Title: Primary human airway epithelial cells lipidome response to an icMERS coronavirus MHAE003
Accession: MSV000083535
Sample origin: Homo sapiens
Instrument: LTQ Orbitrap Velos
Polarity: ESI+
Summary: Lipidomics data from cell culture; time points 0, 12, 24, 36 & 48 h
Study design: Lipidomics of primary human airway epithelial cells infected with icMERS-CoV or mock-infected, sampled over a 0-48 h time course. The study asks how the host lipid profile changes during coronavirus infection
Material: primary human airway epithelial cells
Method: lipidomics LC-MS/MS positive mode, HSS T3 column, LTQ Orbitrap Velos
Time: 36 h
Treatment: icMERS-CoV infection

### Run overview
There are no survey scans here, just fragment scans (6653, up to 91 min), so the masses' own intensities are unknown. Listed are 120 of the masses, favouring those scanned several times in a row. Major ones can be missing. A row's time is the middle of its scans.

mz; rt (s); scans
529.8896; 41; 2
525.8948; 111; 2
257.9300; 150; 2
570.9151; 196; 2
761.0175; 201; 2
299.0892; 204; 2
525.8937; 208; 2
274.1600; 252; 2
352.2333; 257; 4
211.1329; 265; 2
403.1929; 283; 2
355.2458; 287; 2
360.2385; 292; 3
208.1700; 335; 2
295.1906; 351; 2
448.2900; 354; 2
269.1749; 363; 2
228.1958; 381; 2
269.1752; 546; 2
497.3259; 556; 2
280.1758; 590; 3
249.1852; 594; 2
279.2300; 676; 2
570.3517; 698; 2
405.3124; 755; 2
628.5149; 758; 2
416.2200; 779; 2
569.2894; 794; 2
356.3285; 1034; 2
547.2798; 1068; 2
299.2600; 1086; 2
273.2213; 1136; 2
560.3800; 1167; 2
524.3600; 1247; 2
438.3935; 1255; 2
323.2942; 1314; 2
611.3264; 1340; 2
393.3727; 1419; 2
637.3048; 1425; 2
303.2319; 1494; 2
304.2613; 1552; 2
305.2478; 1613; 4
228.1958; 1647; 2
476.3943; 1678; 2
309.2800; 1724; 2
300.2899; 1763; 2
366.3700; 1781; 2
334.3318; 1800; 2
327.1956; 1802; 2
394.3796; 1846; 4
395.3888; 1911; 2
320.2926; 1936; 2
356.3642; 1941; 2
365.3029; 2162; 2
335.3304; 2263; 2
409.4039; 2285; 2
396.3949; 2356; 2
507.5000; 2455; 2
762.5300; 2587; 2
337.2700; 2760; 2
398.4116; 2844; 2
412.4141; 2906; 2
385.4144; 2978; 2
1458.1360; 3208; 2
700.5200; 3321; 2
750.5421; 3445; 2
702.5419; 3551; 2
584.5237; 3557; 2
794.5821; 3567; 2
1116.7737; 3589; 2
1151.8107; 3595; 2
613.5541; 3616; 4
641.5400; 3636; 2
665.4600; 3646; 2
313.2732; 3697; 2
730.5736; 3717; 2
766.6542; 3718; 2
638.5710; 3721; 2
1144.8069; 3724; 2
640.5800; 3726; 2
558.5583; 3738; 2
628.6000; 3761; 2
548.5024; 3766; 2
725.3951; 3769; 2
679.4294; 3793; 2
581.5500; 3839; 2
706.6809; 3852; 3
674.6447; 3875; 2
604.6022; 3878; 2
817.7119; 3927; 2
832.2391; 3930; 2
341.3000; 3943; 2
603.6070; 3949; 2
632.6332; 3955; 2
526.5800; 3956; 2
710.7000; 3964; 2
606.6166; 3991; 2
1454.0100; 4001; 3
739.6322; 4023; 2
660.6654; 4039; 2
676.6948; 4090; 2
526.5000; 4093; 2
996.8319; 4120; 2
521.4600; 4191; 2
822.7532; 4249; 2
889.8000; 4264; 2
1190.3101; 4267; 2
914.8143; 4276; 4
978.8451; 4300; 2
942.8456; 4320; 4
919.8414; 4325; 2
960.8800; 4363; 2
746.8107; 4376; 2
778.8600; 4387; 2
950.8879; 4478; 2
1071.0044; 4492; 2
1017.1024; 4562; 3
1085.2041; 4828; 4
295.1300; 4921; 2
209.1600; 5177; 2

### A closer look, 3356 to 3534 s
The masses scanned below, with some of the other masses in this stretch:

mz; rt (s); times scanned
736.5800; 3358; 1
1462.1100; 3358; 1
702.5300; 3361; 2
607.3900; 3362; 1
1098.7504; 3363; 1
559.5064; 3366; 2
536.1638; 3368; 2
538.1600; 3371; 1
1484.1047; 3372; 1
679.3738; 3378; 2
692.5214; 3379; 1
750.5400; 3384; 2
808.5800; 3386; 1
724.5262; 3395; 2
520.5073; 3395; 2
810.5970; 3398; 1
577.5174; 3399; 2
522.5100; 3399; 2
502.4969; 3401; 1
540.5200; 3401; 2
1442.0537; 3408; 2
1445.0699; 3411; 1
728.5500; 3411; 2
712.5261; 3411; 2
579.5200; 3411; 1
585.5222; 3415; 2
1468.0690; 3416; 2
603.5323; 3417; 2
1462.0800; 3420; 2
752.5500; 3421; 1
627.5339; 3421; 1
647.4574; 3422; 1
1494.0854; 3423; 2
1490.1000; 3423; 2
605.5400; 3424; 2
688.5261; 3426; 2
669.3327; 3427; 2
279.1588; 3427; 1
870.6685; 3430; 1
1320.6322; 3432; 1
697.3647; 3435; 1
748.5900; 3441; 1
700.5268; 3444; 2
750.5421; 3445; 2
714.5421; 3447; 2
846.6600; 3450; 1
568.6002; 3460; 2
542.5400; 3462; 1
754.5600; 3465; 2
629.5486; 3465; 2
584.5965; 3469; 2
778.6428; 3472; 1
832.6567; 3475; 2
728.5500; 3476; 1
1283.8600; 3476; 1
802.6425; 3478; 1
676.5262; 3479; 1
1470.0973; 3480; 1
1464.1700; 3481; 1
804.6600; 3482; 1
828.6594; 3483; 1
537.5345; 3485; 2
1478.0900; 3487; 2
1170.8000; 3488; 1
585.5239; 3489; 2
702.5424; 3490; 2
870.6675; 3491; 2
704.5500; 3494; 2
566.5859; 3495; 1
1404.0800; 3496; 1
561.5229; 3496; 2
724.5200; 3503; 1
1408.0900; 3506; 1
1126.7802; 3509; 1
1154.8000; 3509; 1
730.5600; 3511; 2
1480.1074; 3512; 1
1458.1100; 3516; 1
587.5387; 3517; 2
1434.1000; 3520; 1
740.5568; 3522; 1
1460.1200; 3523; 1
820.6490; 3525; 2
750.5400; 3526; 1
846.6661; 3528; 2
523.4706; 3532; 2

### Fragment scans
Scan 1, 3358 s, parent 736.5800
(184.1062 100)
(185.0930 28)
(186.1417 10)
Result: Best ion formula, uncertain: C40H83NO8P+. This scan alone may not settle the call. Some main peaks are unassigned, so the spectrum may be mixed.

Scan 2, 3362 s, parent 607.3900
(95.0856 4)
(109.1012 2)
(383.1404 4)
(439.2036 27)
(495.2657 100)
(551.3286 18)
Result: C38H56O4P+; most likely C38H55O4P as [M+H]+. No structure assigned. (p = 0.88).
Peak assignments: 439.2036: C26H32O4P+ (loss of C12H24); 495.2657: C30H40O4P+ (loss of C8H16); 551.3286: C34H48O4P+ (loss of C4H8)
Ranked candidates for C38H55O4P [M+H]+: CC(C)(C)c1ccc(OP(=O)(Oc2ccc(C(C)(C)C)cc2C(C)(C)C)Oc2ccc(C(C)(C)C)cc2C(C)(C)C)cc1 (in silico) 0.16; (2-tert-butylphenyl) bis(2,4-ditert-butylphenyl) phosphate, CC(C)(C)c1ccc(OP(=O)(Oc2ccccc2C(C)(C)C)Oc2ccc(C(C)(C)C)cc2C(C)(C)C)c(C(C)(C)C)c1 0.04; not listed 0.80

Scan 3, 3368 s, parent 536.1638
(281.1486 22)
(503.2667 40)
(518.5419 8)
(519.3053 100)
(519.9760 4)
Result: Reads as siloxane background ion. This scan alone may not settle the call. (p = 0.93)

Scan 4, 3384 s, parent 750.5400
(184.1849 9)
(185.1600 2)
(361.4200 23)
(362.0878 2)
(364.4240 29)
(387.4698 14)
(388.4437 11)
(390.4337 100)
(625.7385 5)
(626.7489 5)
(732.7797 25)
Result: The ion is C43H77NO7P+. This scan alone may not settle the call. Some main peaks are unassigned, so the spectrum may be mixed.

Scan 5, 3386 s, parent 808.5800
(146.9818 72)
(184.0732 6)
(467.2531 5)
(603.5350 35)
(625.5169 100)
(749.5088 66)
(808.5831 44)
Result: Best ion formula, uncertain: C44H84NNaO8P+. (p = 0.64).
Peak assignments: 146.9818: C2H5NaO4P+; 467.2531: C23H41NaO6P+; 749.5088: C41H75NaO8P+ (loss of C3H9N); 808.5831: precursor

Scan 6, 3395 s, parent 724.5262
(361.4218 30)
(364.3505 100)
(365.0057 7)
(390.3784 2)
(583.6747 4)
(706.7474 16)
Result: The ion is C41H75NO7P+. This scan alone may not settle the call. Some main peaks are unassigned, so the spectrum may be mixed.

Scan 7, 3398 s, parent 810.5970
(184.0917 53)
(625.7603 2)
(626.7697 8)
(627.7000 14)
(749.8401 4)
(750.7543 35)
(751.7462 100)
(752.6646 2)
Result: Best ion formula, uncertain: C46H85NO8P+. Some main peaks are unassigned, so the spectrum may be mixed.

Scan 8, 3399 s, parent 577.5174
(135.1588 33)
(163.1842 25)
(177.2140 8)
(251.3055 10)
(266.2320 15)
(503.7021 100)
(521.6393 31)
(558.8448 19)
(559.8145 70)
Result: The ion is C37H69O4+. This scan alone may not settle the call.

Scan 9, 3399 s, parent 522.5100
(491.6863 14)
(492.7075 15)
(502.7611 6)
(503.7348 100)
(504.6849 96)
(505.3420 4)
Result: Reads as inorganic or metal-containing ion. This scan alone may not settle the call. (p = 0.76)

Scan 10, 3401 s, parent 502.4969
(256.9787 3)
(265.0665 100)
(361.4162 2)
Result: Best ion formula, uncertain: C34H64NO+.

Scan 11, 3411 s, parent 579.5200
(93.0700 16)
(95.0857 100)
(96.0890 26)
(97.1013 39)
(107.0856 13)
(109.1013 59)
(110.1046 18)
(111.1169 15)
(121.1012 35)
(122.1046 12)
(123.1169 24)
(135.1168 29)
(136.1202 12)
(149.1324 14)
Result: Low-mass fragments fit 149.1324 C11H17+, 135.1168 C10H15+, 123.1169 C9H15+, 121.1012 C9H13+, 111.1169 C8H15+, 109.1013 C8H13+, 107.0856 C8H11+, 97.1013 C7H13+, 95.0857 C7H11+, 93.0700 C7H9+. No formula scored well. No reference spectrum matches.

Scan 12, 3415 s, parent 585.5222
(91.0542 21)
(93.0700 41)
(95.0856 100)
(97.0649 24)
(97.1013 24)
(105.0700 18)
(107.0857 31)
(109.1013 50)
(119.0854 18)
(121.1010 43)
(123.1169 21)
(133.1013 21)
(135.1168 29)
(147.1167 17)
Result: Best ion formula, uncertain: C39H69O3+. This ion alone may not settle the call. (p = 0.70).
Peak assignments: 91.0542: C7H7+; 93.0700: C7H9+; 95.0856: C7H11+; 97.0649: C6H9O+; 97.1013: C7H13+; 105.0700: C8H9+; 107.0857: C8H11+; 109.1013: C8H13+; 119.0854: C9H11+; 121.1010: C9H13+; 123.1169: C9H15+; 133.1013: C10H13+; 135.1168: C10H15+; 147.1167: C11H15+

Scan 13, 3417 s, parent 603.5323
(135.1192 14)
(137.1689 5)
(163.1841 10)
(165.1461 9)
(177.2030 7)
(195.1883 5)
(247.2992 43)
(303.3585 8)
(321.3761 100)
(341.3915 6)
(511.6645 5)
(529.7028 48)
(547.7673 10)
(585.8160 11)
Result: Best ion formula, uncertain: C39H71O4+.

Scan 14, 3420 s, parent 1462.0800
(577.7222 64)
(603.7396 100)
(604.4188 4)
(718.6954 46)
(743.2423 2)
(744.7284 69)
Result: Best ion formula, uncertain: C78H156N2NaO16P2+. This ion alone may not settle the call. Some main peaks are unassigned, so the spectrum may be mixed.

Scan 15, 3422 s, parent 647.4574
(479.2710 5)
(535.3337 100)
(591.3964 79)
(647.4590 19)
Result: [M+H]+ of C42H63O3P, probably Irgafos 168, CC(C)(C)c1ccc(OP(Oc2ccc(C(C)(C)C)cc2C(C)(C)C)Oc2ccc(C(C)(C)C)cc2C(C)(C)C)c(C(C)(C)C)c1. (p = 0.83). Likely class: Benzene and substituted derivatives.
Peak assignments: 479.2710: C30H40O3P+ (loss of C12H24); 535.3337: C34H48O3P+ (loss of C8H16); 591.3964: C38H56O3P+ (loss of C4H8); 647.4590: precursor
Ranked candidates for C42H63O3P [M+H]+: Irgafos 168, CC(C)(C)c1ccc(OP(Oc2ccc(C(C)(C)C)cc2C(C)(C)C)Oc2ccc(C(C)(C)C)cc2C(C)(C)C)c(C(C)(C)C)c1 0.83; not listed 0.17

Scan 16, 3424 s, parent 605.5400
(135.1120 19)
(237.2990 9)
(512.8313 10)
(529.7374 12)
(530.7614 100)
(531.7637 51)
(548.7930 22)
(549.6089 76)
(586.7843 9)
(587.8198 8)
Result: Best ion formula, uncertain: C39H71O4+. What was isolated is the M+2 isotope of that ion.

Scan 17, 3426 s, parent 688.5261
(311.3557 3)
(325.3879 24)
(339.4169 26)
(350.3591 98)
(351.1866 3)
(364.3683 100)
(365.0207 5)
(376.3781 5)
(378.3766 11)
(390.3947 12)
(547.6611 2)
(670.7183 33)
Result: [M+H-H2O]+ of C38H76NO8P; a weak lead is PE-NMe(16:0/16:0), CCCCCCCCCCCCCCCC(=O)OCC(COP(=O)(O)OCCNC)OC(=O)CCCCCCCCCCCCCCC or something close to it. Some main peaks are unassigned, so the spectrum may be mixed.

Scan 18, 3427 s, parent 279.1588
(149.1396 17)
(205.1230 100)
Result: C16H23O4+; most likely C16H22O4 as [M+H]+. No structure assigned. (p = 0.81).
Peak assignments: 205.1230: C13H17O2+ (loss of C3H6O2)

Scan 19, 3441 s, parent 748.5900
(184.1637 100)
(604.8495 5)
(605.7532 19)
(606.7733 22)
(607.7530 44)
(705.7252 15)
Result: Best ion formula, uncertain: C41H83NO8P+. This scan alone may not settle the call. Some main peaks are unassigned, so the spectrum may be mixed.

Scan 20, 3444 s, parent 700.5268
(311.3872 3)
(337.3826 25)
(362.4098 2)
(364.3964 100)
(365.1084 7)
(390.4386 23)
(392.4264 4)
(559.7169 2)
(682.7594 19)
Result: Tentatively the lipid PE 34:1 (C39H76NO8P, [M+H-H2O]+). (p = 0.66).
Peak assignments: 337.3826: C24H49+; 364.3964: C25H50N+

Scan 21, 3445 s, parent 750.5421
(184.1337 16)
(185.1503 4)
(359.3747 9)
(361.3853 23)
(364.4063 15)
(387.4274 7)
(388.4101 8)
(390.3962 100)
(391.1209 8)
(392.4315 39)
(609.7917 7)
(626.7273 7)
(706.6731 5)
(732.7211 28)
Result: Best ion formula, uncertain: C43H77NO7P+. This scan alone may not settle the call. Some main peaks are unassigned, so the spectrum may be mixed.

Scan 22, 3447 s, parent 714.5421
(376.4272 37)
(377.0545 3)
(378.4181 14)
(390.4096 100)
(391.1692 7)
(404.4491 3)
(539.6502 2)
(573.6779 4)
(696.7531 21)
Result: C40H77NO7P+; most likely C40H76NO7P as [M+H]+. No structure assigned. This scan alone may not settle the call. (p = 0.93).
Peak assignments: 390.4096: C27H52N+

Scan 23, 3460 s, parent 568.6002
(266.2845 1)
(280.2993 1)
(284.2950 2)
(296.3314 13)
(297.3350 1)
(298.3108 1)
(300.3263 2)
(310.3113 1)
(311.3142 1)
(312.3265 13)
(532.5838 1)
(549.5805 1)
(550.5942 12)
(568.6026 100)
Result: C37H78NO2+; most likely C37H77NO2 as [M+H]+. No structure assigned. (p = 0.86).
Peak assignments: 266.2845: C18H36N+; 280.2993: C19H38N+; 284.2950: C18H38NO+; 296.3314: C20H42N+; 298.3108: C19H40NO+; 300.3263: C19H42NO+; 310.3113: C20H40NO+; 312.3265: C20H42NO+; 532.5838: C37H74N+ (loss of 2 H2O); 550.5942: C37H76NO+ (loss of H2O); 568.6026: precursor
Ranked candidates for C37H77NO2 [M+H]+: 1-[2-hydroxyoctadecyl(methyl)amino]octadecan-2-ol, CCCCCCCCCCCCCCCCC(O)CN(C)CC(O)CCCCCCCCCCCCCCCC 0.41; CCCCCCCCCCCCCCCCCC[N+](C)([O-])CC(O)CCCCCCCCCCCCCCCC (in silico) 0.06; not listed 0.53

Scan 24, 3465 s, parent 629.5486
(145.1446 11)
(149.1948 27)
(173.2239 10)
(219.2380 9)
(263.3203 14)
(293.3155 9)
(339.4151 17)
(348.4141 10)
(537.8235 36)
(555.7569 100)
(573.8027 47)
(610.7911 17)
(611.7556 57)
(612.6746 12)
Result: The ion is C41H73O4+. This scan alone may not settle the call.

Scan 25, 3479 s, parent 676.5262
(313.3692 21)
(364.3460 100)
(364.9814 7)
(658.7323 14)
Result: Best ion formula, uncertain: C37H75NO7P+. This scan alone may not settle the call. Some main peaks are unassigned, so the spectrum may be mixed.

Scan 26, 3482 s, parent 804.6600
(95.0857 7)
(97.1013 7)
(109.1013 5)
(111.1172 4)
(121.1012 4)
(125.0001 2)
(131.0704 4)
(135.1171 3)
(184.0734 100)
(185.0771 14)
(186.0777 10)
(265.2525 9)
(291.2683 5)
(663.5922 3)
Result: Low-mass fragments fit 97.1013 C7H13+, 95.0857 C7H11+. No formula scored well. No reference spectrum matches.

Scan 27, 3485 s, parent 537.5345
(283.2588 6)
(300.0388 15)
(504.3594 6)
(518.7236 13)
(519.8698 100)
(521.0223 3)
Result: The ion is C34H69N2O2+. This scan alone may not settle the call. Some main peaks are unassigned, so the spectrum may be mixed.

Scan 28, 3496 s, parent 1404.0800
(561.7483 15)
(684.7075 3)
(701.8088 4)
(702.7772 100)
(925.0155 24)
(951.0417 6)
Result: Best ion formula, uncertain: C78H153N2O14P2+. This ion alone may not settle the call. Some main peaks are unassigned, so the spectrum may be mixed.

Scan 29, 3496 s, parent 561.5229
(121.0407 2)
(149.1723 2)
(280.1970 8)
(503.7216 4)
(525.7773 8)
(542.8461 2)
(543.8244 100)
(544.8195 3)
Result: Best ion formula, uncertain: C37H69O3+. This scan alone may not settle the call. Some main peaks are unassigned, so the spectrum may be mixed.

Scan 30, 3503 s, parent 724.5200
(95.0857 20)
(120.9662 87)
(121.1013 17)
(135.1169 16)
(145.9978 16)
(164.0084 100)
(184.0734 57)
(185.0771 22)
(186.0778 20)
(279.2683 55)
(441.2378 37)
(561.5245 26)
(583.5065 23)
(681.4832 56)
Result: Best ion formula, uncertain: C39H76NNaO7P+. This scan alone may not settle the call. (p = 0.89).
Peak assignments: 95.0857: C7H11+; 121.1013: C9H13+; 135.1169: C10H15+; 145.9978: C2H6NNaO3P+; 164.0084: C2H8NNaO4P+; 279.2683: C19H35O+; 441.2378: C21H39NaO6P+; 583.5065: C37H68NaO3+ (loss of C2H8NO4P); 681.4832: C37H71NaO7P+ (loss of C2H5N)

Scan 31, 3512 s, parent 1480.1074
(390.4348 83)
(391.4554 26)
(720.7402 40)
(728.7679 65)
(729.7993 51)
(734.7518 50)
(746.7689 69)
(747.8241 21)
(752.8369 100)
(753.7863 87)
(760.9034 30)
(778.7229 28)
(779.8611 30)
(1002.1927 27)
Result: Best ion formula, uncertain: C84H157N2O14P2+. This ion alone may not settle the call. Some main peaks are unassigned, so the spectrum may be mixed.

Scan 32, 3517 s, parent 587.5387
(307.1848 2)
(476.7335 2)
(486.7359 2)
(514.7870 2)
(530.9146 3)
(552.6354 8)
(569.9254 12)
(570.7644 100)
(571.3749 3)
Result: Best ion formula, uncertain: C39H71O3+. This scan alone may not settle the call. Some main peaks are unassigned, so the spectrum may be mixed.

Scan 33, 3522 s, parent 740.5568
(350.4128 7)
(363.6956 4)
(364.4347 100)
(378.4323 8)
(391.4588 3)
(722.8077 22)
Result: Best ion formula, uncertain: C42H79NO7P+. This scan alone may not settle the call. Some main peaks are unassigned, so the spectrum may be mixed.

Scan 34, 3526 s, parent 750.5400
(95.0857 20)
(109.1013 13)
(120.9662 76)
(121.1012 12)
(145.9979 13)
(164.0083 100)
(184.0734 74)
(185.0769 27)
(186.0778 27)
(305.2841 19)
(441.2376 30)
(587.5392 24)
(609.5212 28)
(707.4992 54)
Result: The ion is C41H78NNaO7P+. (p = 0.92). Likely class: Glycerophospholipids. This scan alone may not settle the call.
Peak assignments: 95.0857: C7H11+; 109.1013: C8H13+; 121.1012: C9H13+; 145.9979: C2H6NNaO3P+; 164.0083: C2H8NNaO4P+; 305.2841: C21H37O+; 609.5212: C39H70NaO3+ (loss of C2H8NO4P); 707.4992: C39H73NaO7P+ (loss of C2H5N)

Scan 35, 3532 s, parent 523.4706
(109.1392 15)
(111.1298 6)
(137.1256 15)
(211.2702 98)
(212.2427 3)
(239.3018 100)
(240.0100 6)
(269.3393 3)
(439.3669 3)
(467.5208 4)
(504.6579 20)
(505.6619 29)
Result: The ion is C33H63O4+. This scan alone may not settle the call.

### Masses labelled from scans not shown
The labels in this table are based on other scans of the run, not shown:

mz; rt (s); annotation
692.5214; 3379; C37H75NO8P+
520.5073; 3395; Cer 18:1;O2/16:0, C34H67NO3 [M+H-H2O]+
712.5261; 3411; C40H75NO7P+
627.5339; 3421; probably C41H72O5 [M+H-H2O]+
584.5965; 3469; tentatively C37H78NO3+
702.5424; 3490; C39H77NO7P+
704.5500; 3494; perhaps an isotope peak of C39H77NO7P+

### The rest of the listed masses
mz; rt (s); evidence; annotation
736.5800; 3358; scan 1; tentatively C40H83NO8P+ (the spectrum may be mixed)
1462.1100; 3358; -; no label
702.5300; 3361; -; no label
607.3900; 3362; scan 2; probably C38H55O4P [M+H]+
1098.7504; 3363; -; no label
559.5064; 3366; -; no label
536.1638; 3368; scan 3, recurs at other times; probably a siloxane background ion (perhaps background, or a peak's tail)
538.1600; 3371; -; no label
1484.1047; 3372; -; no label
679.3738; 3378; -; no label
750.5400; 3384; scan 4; probably C43H77NO7P+ (the spectrum may be mixed)
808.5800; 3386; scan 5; tentatively C44H84NNaO8P+
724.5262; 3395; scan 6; probably C41H75NO7P+ (the spectrum may be mixed)
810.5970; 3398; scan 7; tentatively C46H85NO8P+ (the spectrum may be mixed)
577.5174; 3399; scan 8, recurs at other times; probably C37H69O4+ (perhaps background, or a peak's tail)
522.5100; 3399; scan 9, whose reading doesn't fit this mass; no label
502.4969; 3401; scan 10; tentatively C34H64NO+
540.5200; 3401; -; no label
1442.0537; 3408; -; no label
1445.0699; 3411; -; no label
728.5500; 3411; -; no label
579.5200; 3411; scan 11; no label
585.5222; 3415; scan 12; tentatively C39H69O3+
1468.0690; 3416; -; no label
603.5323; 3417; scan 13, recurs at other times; tentatively C39H71O4+ (perhaps background, or a peak's tail)
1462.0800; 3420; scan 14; tentatively C78H156N2NaO16P2+ (the spectrum may be mixed)
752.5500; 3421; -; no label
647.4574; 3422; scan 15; likely Irgafos 168, C42H63O3P [M+H]+, usually a lab contaminant
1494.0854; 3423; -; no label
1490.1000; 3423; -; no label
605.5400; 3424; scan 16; perhaps an isotope peak of C39H71O4+
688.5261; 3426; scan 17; tentatively PE-NMe(16:0/16:0) or an isomer, C38H76NO8P [M+H-H2O]+ (the spectrum may be mixed)
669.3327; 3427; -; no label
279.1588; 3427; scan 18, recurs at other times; probably C16H22O4 [M+H]+ (perhaps background, or a peak's tail)
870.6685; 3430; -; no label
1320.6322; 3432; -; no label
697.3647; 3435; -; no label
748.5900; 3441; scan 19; tentatively C41H83NO8P+ (the spectrum may be mixed)
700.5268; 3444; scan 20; tentatively PE 34:1, C39H76NO8P [M+H-H2O]+
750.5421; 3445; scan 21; tentatively C43H77NO7P+ (the spectrum may be mixed)
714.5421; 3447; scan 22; probably C40H76NO7P [M+H]+
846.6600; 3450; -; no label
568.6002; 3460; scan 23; probably C37H77NO2 [M+H]+
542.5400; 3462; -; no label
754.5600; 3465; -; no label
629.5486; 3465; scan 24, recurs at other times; probably C41H73O4+ (perhaps background, or a peak's tail)
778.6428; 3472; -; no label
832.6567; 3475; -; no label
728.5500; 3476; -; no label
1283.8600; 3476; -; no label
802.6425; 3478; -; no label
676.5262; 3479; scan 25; tentatively C37H75NO7P+ (the spectrum may be mixed)
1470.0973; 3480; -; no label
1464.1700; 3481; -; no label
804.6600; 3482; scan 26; no label
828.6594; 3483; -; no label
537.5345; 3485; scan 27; probably C34H69N2O2+ (the spectrum may be mixed)
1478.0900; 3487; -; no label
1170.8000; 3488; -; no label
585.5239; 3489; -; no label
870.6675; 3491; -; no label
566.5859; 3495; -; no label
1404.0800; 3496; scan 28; tentatively C78H153N2O14P2+ (the spectrum may be mixed)
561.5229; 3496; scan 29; tentatively C37H69O3+ (the spectrum may be mixed)
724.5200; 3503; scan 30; tentatively C39H76NNaO7P+
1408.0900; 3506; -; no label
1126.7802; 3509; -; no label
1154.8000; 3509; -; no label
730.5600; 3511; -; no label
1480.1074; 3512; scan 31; tentatively C84H157N2O14P2+ (the spectrum may be mixed)
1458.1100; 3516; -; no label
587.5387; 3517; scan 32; tentatively C39H71O3+ (the spectrum may be mixed)
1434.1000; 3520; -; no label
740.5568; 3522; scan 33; tentatively C42H79NO7P+ (the spectrum may be mixed)
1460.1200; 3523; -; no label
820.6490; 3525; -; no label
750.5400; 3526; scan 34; probably C41H78NNaO7P+
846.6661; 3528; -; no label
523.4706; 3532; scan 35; probably C33H63O4+